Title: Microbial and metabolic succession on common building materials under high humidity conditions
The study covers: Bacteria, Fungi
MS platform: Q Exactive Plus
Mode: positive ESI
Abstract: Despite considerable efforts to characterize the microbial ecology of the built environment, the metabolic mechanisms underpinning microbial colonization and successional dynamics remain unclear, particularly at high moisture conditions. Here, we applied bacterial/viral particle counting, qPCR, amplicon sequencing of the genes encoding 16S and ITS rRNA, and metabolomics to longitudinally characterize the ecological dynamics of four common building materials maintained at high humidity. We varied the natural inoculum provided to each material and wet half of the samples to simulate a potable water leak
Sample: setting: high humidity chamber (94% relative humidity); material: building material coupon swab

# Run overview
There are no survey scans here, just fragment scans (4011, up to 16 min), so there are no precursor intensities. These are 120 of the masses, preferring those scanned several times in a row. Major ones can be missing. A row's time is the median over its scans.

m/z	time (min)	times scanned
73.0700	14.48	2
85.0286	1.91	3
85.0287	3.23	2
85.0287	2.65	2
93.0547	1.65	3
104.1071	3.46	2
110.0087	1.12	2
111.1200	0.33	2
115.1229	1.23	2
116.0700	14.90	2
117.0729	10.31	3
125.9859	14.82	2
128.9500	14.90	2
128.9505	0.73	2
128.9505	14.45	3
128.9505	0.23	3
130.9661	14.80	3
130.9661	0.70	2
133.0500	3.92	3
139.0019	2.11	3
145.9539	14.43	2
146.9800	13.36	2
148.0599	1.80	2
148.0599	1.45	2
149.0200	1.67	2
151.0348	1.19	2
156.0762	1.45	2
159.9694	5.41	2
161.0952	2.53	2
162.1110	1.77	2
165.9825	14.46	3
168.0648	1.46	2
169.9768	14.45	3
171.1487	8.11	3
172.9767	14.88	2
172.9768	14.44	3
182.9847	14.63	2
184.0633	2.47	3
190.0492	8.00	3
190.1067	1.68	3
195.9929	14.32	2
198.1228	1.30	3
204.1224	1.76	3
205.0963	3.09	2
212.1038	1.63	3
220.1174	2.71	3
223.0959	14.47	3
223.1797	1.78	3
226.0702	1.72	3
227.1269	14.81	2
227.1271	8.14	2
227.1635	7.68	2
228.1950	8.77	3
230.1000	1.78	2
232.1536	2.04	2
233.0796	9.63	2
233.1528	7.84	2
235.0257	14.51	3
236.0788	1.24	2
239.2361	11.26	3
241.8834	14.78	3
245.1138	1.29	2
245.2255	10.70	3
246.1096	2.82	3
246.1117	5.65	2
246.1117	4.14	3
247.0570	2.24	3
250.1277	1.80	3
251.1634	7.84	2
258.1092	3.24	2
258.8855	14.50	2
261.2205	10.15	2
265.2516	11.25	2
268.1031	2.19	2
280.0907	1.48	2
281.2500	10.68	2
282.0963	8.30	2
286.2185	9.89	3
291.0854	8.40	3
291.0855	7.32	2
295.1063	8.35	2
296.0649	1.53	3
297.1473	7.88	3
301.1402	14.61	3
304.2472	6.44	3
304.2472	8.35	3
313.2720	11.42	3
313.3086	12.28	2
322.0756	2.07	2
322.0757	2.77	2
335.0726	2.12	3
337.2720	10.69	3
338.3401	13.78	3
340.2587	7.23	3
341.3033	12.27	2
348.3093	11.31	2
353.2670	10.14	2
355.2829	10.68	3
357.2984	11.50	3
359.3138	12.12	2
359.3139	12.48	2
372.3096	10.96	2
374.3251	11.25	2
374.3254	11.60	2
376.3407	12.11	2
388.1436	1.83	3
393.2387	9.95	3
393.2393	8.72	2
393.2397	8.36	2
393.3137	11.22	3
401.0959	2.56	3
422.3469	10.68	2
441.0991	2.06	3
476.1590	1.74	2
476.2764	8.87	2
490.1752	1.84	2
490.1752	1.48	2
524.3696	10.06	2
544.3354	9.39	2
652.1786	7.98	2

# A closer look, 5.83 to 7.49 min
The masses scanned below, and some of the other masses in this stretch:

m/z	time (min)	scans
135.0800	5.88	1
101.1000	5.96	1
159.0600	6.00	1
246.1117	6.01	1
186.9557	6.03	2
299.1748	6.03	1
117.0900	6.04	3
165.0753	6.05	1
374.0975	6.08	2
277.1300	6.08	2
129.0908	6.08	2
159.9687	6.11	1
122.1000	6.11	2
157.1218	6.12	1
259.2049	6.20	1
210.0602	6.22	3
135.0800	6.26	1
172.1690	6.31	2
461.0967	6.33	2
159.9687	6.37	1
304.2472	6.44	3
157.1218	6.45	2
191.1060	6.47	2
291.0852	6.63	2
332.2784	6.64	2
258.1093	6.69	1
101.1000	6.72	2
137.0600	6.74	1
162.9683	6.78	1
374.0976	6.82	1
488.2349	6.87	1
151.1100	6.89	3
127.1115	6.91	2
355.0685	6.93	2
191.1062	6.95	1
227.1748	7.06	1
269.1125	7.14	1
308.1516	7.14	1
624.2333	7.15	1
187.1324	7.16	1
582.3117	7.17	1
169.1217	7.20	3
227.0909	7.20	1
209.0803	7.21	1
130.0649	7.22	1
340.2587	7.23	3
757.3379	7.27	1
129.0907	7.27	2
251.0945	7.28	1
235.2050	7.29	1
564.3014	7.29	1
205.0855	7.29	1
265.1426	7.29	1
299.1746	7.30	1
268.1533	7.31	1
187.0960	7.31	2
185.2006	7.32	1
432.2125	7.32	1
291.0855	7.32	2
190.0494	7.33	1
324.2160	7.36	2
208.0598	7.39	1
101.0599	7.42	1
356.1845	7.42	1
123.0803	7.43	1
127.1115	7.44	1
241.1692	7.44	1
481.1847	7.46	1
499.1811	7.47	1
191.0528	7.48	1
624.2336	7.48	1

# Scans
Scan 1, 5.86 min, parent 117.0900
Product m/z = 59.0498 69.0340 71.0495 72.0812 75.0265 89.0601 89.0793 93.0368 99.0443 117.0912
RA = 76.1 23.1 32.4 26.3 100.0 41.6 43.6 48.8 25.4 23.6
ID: Ion formula C6H13O2+; adduct and structure open. Some main peaks are unassigned, so the spectrum may be mixed.

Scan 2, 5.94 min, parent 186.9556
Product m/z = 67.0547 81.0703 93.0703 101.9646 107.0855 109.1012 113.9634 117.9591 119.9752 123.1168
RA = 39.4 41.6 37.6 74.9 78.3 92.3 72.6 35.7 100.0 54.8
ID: Likely inorganic or metal-containing ion.

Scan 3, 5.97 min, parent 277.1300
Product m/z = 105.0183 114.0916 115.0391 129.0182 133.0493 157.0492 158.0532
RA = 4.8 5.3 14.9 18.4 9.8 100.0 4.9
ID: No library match. Formula: undetermined. Fragments with one fitting formula: 115.0391 C5H7O3+, 114.0916 C6H12NO+.

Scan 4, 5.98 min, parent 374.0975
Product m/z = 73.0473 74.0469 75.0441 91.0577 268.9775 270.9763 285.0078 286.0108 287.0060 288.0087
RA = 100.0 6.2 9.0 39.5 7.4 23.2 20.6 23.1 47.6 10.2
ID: Likely metal adduct ion.

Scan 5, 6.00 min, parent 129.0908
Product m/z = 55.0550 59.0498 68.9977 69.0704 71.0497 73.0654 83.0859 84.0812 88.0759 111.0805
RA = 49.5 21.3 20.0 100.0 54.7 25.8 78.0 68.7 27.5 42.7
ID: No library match. Formula: undetermined. Precursor loses H2O to 111.0805, CH2O2 to 83.0859, C2H4O2 to 69.0704. Fragments with one fitting formula: 111.0805 C7H11O+, 88.0759 C4H10NO+, 84.0812 C5H10N+, 83.0859 C6H11+, 73.0654 C4H9O+, 71.0497 C4H7O+, 69.0704 C5H9+, 59.0498 C3H7O+, 55.0550 C4H7+. Often a marker: 84.0812 (lysine or pipecolate immonium); isomers are possible.

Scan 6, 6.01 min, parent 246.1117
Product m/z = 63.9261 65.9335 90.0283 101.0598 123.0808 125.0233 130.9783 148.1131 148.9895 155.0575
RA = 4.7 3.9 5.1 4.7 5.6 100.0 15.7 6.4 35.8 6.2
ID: Best ion formula, uncertain: C14H16NO3+.
Peak assignments: 101.0598 = C5H9O2+; 123.0808 = C8H11O+; 125.0233 = C6H5O3+; 148.1131 = C10H14N+ (loss of C4H2O3)

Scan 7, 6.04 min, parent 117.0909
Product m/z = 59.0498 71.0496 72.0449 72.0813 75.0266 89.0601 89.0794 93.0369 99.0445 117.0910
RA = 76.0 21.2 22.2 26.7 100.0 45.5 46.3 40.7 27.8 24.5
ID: Ion formula C6H13O2+; adduct and structure open. Some main peaks are unassigned, so the spectrum may be mixed.

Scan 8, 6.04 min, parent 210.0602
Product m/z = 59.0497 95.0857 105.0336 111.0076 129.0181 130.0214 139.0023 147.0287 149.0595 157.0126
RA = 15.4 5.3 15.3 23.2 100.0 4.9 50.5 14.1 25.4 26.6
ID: Likely Citric acid, O=C(O)CC(O)(CC(=O)O)C(=O)O (C6H8O7, [M+NH4]+). Class: Carboxylic acids and derivatives.
Peak assignments: 59.0497 = C3H7O+; 111.0076 = C5H3O3+; 129.0181 = C5H5O4+; 147.0287 = C5H7O5+ (loss of CH5NO2); 157.0126 = C6H5O5+ (loss of 2 H2O + NH3)
Chance of each structure for C6H8O7 [M+NH4]+: Citric acid, O=C(O)CC(O)(CC(=O)O)C(=O)O (84%); none of these (16%)

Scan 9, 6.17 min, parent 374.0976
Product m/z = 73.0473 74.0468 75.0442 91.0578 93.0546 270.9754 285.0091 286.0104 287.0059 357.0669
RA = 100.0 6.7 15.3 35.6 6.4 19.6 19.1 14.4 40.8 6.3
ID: Likely metal adduct ion.

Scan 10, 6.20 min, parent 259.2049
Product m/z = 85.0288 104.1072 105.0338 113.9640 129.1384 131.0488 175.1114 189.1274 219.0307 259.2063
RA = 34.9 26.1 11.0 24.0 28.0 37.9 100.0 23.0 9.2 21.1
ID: C18H27O+; most likely C18H26O as [M+H]+. No structure assigned.
Peak assignments: 105.0338 = C7H5O+; 131.0488 = C9H7O+; 175.1114 = C12H15O+ (loss of C6H12); 189.1274 = C13H17O+ (loss of C5H10); 259.2063 = C18H27O+ precursor
Chance of each structure for C18H26O [M+H]+: Tonalide, CC(=O)c1cc2c(cc1C)C(C)(C)C(C)CC2(C)C (33%); traseolide, CC(=O)c1cc2c(cc1C)C(C)(C)C(C)C2C(C)C (5%); CC(=O)c1cc2c(cc1C)C(C)(C)CC(C)C2(C)C (4%); none of these (58%)

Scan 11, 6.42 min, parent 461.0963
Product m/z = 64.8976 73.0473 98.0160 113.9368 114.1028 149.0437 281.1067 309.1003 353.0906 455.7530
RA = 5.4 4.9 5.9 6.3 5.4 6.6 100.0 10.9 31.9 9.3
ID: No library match. Tentative formulas, best first: C16H21N4O10S+ 0.14.

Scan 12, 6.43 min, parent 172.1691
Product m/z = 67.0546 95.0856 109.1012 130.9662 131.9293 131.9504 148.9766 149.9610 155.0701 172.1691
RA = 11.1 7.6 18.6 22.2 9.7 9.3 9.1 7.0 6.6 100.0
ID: Best ion formula, uncertain: C10H22NO+.

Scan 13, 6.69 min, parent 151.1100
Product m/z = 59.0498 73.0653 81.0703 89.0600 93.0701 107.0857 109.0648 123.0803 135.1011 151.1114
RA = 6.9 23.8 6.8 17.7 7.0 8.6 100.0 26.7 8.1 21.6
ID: C10H15O+; most likely C10H14O as [M+H]+. No structure assigned.
Peak assignments: 59.0498 = C3H7O+ (loss of C7H8); 73.0653 = C4H9O+ (loss of C6H6); 81.0703 = C6H9+ (loss of C4H6O); 93.0701 = C7H9+ (loss of C3H6O); 107.0857 = C8H11+ (loss of C2H4O); 109.0648 = C7H9O+ (loss of C3H6); 123.0803 = C8H11O+ (loss of C2H4); 151.1114 = C10H15O+ precursor
Chance of each structure for C10H14O [M+H]+: 2-Methyl-5-(prop-1-en-2-yl)cyclohex-3-enone, C=C(C)C1C=CC(C)C(=O)C1 (43%); 1s-(-)-Verbenone, CC1=CC(=O)C2CC1C2(C)C (9%); Carvone, C=C(C)C1CC=C(C)C(=O)C1 (4%); none of these (44%)

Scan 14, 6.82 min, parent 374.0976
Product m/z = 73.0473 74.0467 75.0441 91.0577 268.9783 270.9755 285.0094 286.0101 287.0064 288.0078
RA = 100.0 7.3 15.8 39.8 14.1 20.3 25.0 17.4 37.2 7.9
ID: Likely metal adduct ion.

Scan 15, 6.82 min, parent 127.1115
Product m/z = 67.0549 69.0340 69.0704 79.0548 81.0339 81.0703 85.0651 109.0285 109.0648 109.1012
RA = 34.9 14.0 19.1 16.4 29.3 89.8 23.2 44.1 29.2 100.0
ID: C8H15O+; most likely C8H14O as [M+H]+. No structure assigned.
Peak assignments: 67.0549 = C5H7+ (loss of C3H8O); 69.0340 = C4H5O+ (loss of C4H10); 69.0704 = C5H9+ (loss of C3H6O); 79.0548 = C6H7+; 81.0703 = C6H9+ (loss of C2H6O); 85.0651 = C5H9O+ (loss of C3H6); 109.1012 = C8H13+ (loss of H2O)

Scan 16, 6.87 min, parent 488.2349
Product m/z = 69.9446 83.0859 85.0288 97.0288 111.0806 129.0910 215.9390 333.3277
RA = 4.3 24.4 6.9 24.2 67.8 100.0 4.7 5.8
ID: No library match. Tentative formulas, best first: C29H34N3O2S+ 0.15; C30H35NO3P+ 0.15; C23H35N3NaO7+ 0.12. Fragments with one fitting formula: 111.0806 C7H11O+, 97.0288 C5H5O2+, 85.0288 C4H5O2+, 83.0859 C6H11+.

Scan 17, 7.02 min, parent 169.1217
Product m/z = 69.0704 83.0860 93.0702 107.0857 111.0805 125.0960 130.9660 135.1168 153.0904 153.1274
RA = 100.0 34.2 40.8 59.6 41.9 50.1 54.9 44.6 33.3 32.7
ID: C10H17O2+; most likely C10H16O2 as [M+H]+. No structure assigned.
Peak assignments: 69.0704 = C5H9+; 83.0860 = C6H11+ (loss of C4H6O2); 93.0702 = C7H9+ (loss of C3H8O2); 107.0857 = C8H11+ (loss of C2H6O2); 111.0805 = C7H11O+ (loss of C3H6O); 125.0960 = C8H13O+ (loss of C2H4O); 153.0904 = C9H13O2+ (loss of CH4)

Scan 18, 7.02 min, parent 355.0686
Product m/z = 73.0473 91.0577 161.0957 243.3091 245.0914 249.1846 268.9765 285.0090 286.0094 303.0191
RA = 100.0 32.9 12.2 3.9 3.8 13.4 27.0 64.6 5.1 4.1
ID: Likely siloxane background ion.

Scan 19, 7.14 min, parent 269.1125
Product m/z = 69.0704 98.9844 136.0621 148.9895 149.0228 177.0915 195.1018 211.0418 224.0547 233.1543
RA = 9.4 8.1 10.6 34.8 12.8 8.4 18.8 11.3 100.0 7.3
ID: Best ion formula, uncertain: C12H17N2O5+.
Peak assignments: 69.0704 = C5H9+; 149.0228 = C8H5O3+; 177.0915 = C11H13O2+ (loss of CH4N2O3); 195.1018 = C11H15O3+ (loss of CH2N2O2); 224.0547 = C10H10NO5+ (loss of C2H7N)

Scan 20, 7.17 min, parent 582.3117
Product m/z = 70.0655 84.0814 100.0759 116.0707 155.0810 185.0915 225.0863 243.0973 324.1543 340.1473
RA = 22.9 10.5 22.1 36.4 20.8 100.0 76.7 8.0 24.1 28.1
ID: C27H44N5O9+; most likely C27H43N5O9 as [M+H]+. No structure assigned.
Peak assignments: 70.0655 = C4H8N+; 84.0814 = C5H10N+; 100.0759 = C5H10NO+; 116.0707 = C5H10NO2+; 155.0810 = C7H11N2O2+; 185.0915 = C8H13N2O3+; 225.0863 = C10H13N2O4+; 243.0973 = C10H15N2O5+; 324.1543 = C15H22N3O5+; 340.1473 = C10H22N5O8+
Chance of each structure for C27H43N5O9 [M+H]+: CCC(C)C(NC(=O)C1CCCCN1C(=O)C1CCCN1C(=O)CC(NC(=O)C1CC(O)CCN1)C(=O)O)C(=O)O (in silico) (11%); none of these (89%)

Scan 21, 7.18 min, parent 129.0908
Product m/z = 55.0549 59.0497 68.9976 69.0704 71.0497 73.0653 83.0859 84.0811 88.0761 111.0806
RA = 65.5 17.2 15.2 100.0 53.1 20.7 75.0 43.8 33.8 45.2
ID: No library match. Formula: undetermined. Precursor loses H2O to 111.0806, CH2O2 to 83.0859, C2H4O2 to 69.0704. Fragments with one fitting formula: 111.0806 C7H11O+, 88.0761 C4H10NO+, 84.0811 C5H10N+, 83.0859 C6H11+, 73.0653 C4H9O+, 71.0497 C4H7O+, 69.0704 C5H9+, 59.0497 C3H7O+, 55.0549 C4H7+. Often a marker: 84.0811 (lysine or pipecolate immonium); isomers are possible.

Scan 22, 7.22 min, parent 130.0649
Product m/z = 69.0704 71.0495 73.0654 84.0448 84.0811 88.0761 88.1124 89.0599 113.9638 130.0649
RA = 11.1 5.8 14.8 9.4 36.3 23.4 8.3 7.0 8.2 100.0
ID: Best ion formula, uncertain: C9H8N+. The call may need more than this one scan.

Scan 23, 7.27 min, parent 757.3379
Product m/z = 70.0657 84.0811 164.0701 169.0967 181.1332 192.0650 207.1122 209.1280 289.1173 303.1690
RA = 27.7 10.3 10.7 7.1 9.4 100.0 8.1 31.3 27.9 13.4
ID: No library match. Formula: undetermined. Fragments with one fitting formula: 84.0811 C5H10N+, 70.0657 C4H8N+. Often a marker: 70.0657 (proline immonium); isomers are possible.

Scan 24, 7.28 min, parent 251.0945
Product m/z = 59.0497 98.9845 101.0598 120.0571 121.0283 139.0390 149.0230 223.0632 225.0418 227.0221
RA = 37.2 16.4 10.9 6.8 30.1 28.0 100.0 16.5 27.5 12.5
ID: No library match. Formula: undetermined. Precursor loses C2H4 to 223.0632. Fragments with one fitting formula: 101.0598 C5H9O2+, 59.0497 C3H7O+.

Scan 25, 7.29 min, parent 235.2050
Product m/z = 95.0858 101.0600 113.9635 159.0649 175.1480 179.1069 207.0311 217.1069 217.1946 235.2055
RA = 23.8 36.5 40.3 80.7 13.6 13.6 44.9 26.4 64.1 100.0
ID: Best ion formula, uncertain: C16H27O+.

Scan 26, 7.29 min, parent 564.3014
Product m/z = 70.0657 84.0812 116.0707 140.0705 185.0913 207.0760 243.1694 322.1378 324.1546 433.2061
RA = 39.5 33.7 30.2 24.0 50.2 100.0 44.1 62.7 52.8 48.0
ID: Tentatively CCC(C)C1NC(=O)C2CCCCN2C(=O)C2CCCN2C(=O)CC(C(=O)O)NC(=O)C2CC(CCN2)OC1=O or a related isomer (C27H41N5O8, [M+H]+).
Peak assignments: 70.0657 = C4H8N+; 84.0812 = C5H10N+; 116.0707 = C5H10NO2+; 140.0705 = C7H10NO2+; 185.0913 = C8H13N2O3+; 207.0760 = C10H11N2O3+; 324.1546 = C15H22N3O5+; 433.2061 = C21H29N4O6+
Chance of each structure for C27H41N5O8 [M+H]+: CCC(C)C1NC(=O)C2CCCCN2C(=O)C2CCCN2C(=O)CC(C(=O)O)NC(=O)C2CC(CCN2)OC1=O (23%); none of these (77%)

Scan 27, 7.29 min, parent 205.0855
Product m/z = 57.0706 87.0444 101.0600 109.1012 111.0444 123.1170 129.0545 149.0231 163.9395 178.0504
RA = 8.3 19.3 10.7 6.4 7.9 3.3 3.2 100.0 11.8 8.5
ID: Tentatively Monobutyl phthalate, CCCCOC(=O)c1ccccc1C(=O)O (C12H14O4, [M+H-H2O]+).
Peak assignments: 57.0706 = C4H9+; 87.0444 = C4H7O2+; 101.0600 = C5H9O2+; 111.0444 = C6H7O2+ (loss of C6H6O); 149.0231 = C8H5O3+ (loss of C4H8)
Chance of each structure for C12H14O4 [M+H-H2O]+: Monobutyl phthalate, CCCCOC(=O)c1ccccc1C(=O)O (59%); none of these (41%)

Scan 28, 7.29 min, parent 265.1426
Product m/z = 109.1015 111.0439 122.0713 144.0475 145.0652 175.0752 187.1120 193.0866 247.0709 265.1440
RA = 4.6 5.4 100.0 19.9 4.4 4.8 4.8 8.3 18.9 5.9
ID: Ion formula C15H21O4+; adduct and structure open. A better scan would help confirm this.

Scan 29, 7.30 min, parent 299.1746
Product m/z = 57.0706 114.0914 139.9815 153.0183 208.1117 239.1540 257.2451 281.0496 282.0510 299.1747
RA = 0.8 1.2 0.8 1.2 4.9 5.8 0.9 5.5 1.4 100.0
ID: Best ion formula, uncertain: C18H23N2O2+.
Peak assignments: 57.0706 = C4H9+; 114.0914 = C6H12NO+; 208.1117 = C15H14N+ (loss of C3H9NO2); 239.1540 = C16H19N2+ (loss of C2H4O2); 299.1747 = C18H23N2O2+ precursor

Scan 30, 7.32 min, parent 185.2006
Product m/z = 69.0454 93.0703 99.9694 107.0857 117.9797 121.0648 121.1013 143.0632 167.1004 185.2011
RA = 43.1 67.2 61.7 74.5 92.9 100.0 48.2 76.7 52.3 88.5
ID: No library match. Formula: undetermined.

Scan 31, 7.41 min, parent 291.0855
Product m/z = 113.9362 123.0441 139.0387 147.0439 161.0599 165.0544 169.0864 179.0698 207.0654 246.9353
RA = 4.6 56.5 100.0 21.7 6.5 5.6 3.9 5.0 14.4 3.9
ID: Level 2: epicatechin | C15H14O6 | [M+H]+ | Oc1cc(O)c2c(c1)OC(c1ccc(O)c(O)c1)C(O)C2 The spectrum does not separate it from 3`,4,4`,5,7-Pentahydroxyflavan (Oc1cc(O)c2c(c1)OC(c1ccc(O)c(O)c1)CC2O).
Peak assignments: 123.0441 = C7H7O2+; 139.0387 = C7H7O3+; 147.0439 = C9H7O2+; 161.0599 = C10H9O2+; 165.0544 = C9H9O3+; 179.0698 = C10H11O3+; 207.0654 = C11H11O4+ (loss of C4H4O2)

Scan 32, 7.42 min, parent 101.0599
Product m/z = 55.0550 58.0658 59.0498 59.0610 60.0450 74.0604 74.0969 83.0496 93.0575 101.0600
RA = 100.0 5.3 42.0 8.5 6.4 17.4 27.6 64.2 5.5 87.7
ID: C5H9O2+; most likely C5H8O2 as [M+H]+. No structure assigned.
Peak assignments: 55.0550 = C4H7+ (loss of CH2O2); 59.0498 = C3H7O+ (loss of C2H2O); 83.0496 = C5H7O+ (loss of H2O); 101.0600 = C5H9O2+ precursor
Chance of each structure for C5H8O2 [M+H]+: Acetylacetone, CC(=O)CC(C)=O (19%); 4-Oxopentanal, CC(=O)CCC=O (10%); Glutaraldehyde, O=CCCCC=O (9%); none of these (62%)

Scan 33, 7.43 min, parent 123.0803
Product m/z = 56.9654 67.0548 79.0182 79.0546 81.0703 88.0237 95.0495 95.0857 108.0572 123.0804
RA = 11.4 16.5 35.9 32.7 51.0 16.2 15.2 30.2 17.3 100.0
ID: Ion formula C8H11O+; adduct and structure open.
Peak assignments: 67.0548 = C5H7+ (loss of C3H4O); 79.0182 = C5H3O+ (loss of C3H8); 79.0546 = C6H7+ (loss of C2H4O); 81.0703 = C6H9+ (loss of C2H2O); 95.0495 = C6H7O+ (loss of C2H4); 95.0857 = C7H11+ (loss of CO); 108.0572 = C7H8O+•; 123.0804 = C8H11O+ precursor

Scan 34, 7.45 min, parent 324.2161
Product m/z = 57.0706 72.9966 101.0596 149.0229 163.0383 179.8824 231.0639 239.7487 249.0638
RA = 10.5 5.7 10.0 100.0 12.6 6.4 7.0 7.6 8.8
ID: Ion formula C18H30NO4+; adduct and structure open. Class: Benzene and substituted derivatives.
Peak assignments: 57.0706 = C4H9+; 101.0596 = C5H9O2+; 149.0229 = C8H5O3+; 163.0383 = C9H7O3+
Chance of each structure for C18H26O4 [M+NH4]+: Monoisodecyl phthalate, CC(C)CCCCCCCOC(=O)c1ccccc1C(=O)O (6%); CCCCOC(=O)c1ccccc1C(=O)OCC(CC)CC (4%); nonyl (E)-3-(3,4-dihydroxyphenyl)prop-2-enoate, CCCCCCCCCOC(=O)C=Cc1ccc(O)c(O)c1 (4%); Methyl nonyl phthalate, CCCCCCCCCOC(=O)c1ccccc1C(=O)OC (3%); none of these (83%)

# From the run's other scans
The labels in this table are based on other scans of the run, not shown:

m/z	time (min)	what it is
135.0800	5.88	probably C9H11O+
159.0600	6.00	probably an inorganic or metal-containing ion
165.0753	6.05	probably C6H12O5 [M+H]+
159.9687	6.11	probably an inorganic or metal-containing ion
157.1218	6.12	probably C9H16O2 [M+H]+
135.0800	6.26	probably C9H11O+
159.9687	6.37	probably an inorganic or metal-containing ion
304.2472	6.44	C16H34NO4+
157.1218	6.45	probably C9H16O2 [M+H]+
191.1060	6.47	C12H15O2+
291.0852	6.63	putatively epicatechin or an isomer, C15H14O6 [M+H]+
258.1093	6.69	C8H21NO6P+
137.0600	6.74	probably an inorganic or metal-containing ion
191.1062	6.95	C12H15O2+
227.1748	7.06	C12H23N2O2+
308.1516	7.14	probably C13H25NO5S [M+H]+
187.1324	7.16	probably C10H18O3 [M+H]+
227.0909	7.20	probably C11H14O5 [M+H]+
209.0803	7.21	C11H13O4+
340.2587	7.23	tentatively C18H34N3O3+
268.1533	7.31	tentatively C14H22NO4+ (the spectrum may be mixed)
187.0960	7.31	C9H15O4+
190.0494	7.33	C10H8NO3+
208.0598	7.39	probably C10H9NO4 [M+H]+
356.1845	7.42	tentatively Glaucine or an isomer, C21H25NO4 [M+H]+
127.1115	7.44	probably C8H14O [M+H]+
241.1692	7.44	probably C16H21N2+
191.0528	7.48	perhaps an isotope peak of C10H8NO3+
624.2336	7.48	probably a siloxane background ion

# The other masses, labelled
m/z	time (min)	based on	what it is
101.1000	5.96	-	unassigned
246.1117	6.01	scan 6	tentatively C14H16NO3+
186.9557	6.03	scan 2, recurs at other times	probably an inorganic or metal-containing ion (perhaps background, or a peak's tail)
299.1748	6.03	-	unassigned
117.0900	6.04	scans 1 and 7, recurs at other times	probably C6H13O2+ (the spectrum may be mixed) (perhaps background, or a peak's tail)
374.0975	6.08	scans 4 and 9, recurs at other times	probably a metal adduct ion (perhaps background, or a peak's tail)
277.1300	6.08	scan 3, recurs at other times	unassigned (perhaps background, or a peak's tail)
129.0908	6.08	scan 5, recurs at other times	unassigned (perhaps background, or a peak's tail)
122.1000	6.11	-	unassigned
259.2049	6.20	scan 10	probably C18H26O [M+H]+
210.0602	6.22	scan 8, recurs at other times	likely Citric acid, C6H8O7 [M+NH4]+ (perhaps background, or a peak's tail)
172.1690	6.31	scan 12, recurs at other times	tentatively C10H22NO+ (perhaps background, or a peak's tail)
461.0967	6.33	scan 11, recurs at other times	unassigned (perhaps background, or a peak's tail)
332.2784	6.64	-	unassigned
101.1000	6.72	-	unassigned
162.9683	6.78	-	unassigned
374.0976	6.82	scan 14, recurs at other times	probably a metal adduct ion (perhaps background, or a peak's tail)
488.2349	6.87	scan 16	unassigned
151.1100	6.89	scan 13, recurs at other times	probably C10H14O [M+H]+ (perhaps background, or a peak's tail)
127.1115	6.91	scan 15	probably C8H14O [M+H]+
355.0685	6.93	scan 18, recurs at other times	probably a siloxane background ion (perhaps background, or a peak's tail)
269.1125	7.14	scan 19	tentatively C12H17N2O5+
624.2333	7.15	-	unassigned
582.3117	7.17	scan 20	probably C27H43N5O9 [M+H]+
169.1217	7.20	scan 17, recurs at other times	probably C10H16O2 [M+H]+ (perhaps background, or a peak's tail)
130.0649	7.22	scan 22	tentatively C9H8N+
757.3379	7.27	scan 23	unassigned
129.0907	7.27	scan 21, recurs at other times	unassigned (perhaps background, or a peak's tail)
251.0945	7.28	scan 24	unassigned
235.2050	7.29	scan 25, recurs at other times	tentatively C16H27O+ (perhaps background, or a peak's tail)
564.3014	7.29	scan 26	tentatively CCC(C)C1NC(=O)C2CCCCN2C(=O)C2CCCN2C(=O)CC(C(=O)O)NC(=O)C2CC(CCN2)OC1=O or an isomer, C27H41N5O8 [M+H]+
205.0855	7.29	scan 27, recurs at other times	tentatively Monobutyl phthalate, C12H14O4 [M+H-H2O]+, usually a lab contaminant (perhaps background, or a peak's tail)
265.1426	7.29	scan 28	probably C15H21O4+
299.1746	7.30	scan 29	tentatively C18H23N2O2+
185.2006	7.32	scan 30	unassigned
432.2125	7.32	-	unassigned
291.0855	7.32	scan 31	putatively epicatechin or an isomer, C15H14O6 [M+H]+
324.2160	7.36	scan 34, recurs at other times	C18H30NO4+ (perhaps background, or a peak's tail)
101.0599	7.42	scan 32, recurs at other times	probably C5H8O2 [M+H]+ (perhaps background, or a peak's tail)
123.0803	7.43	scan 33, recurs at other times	C8H11O+ (perhaps background, or a peak's tail)
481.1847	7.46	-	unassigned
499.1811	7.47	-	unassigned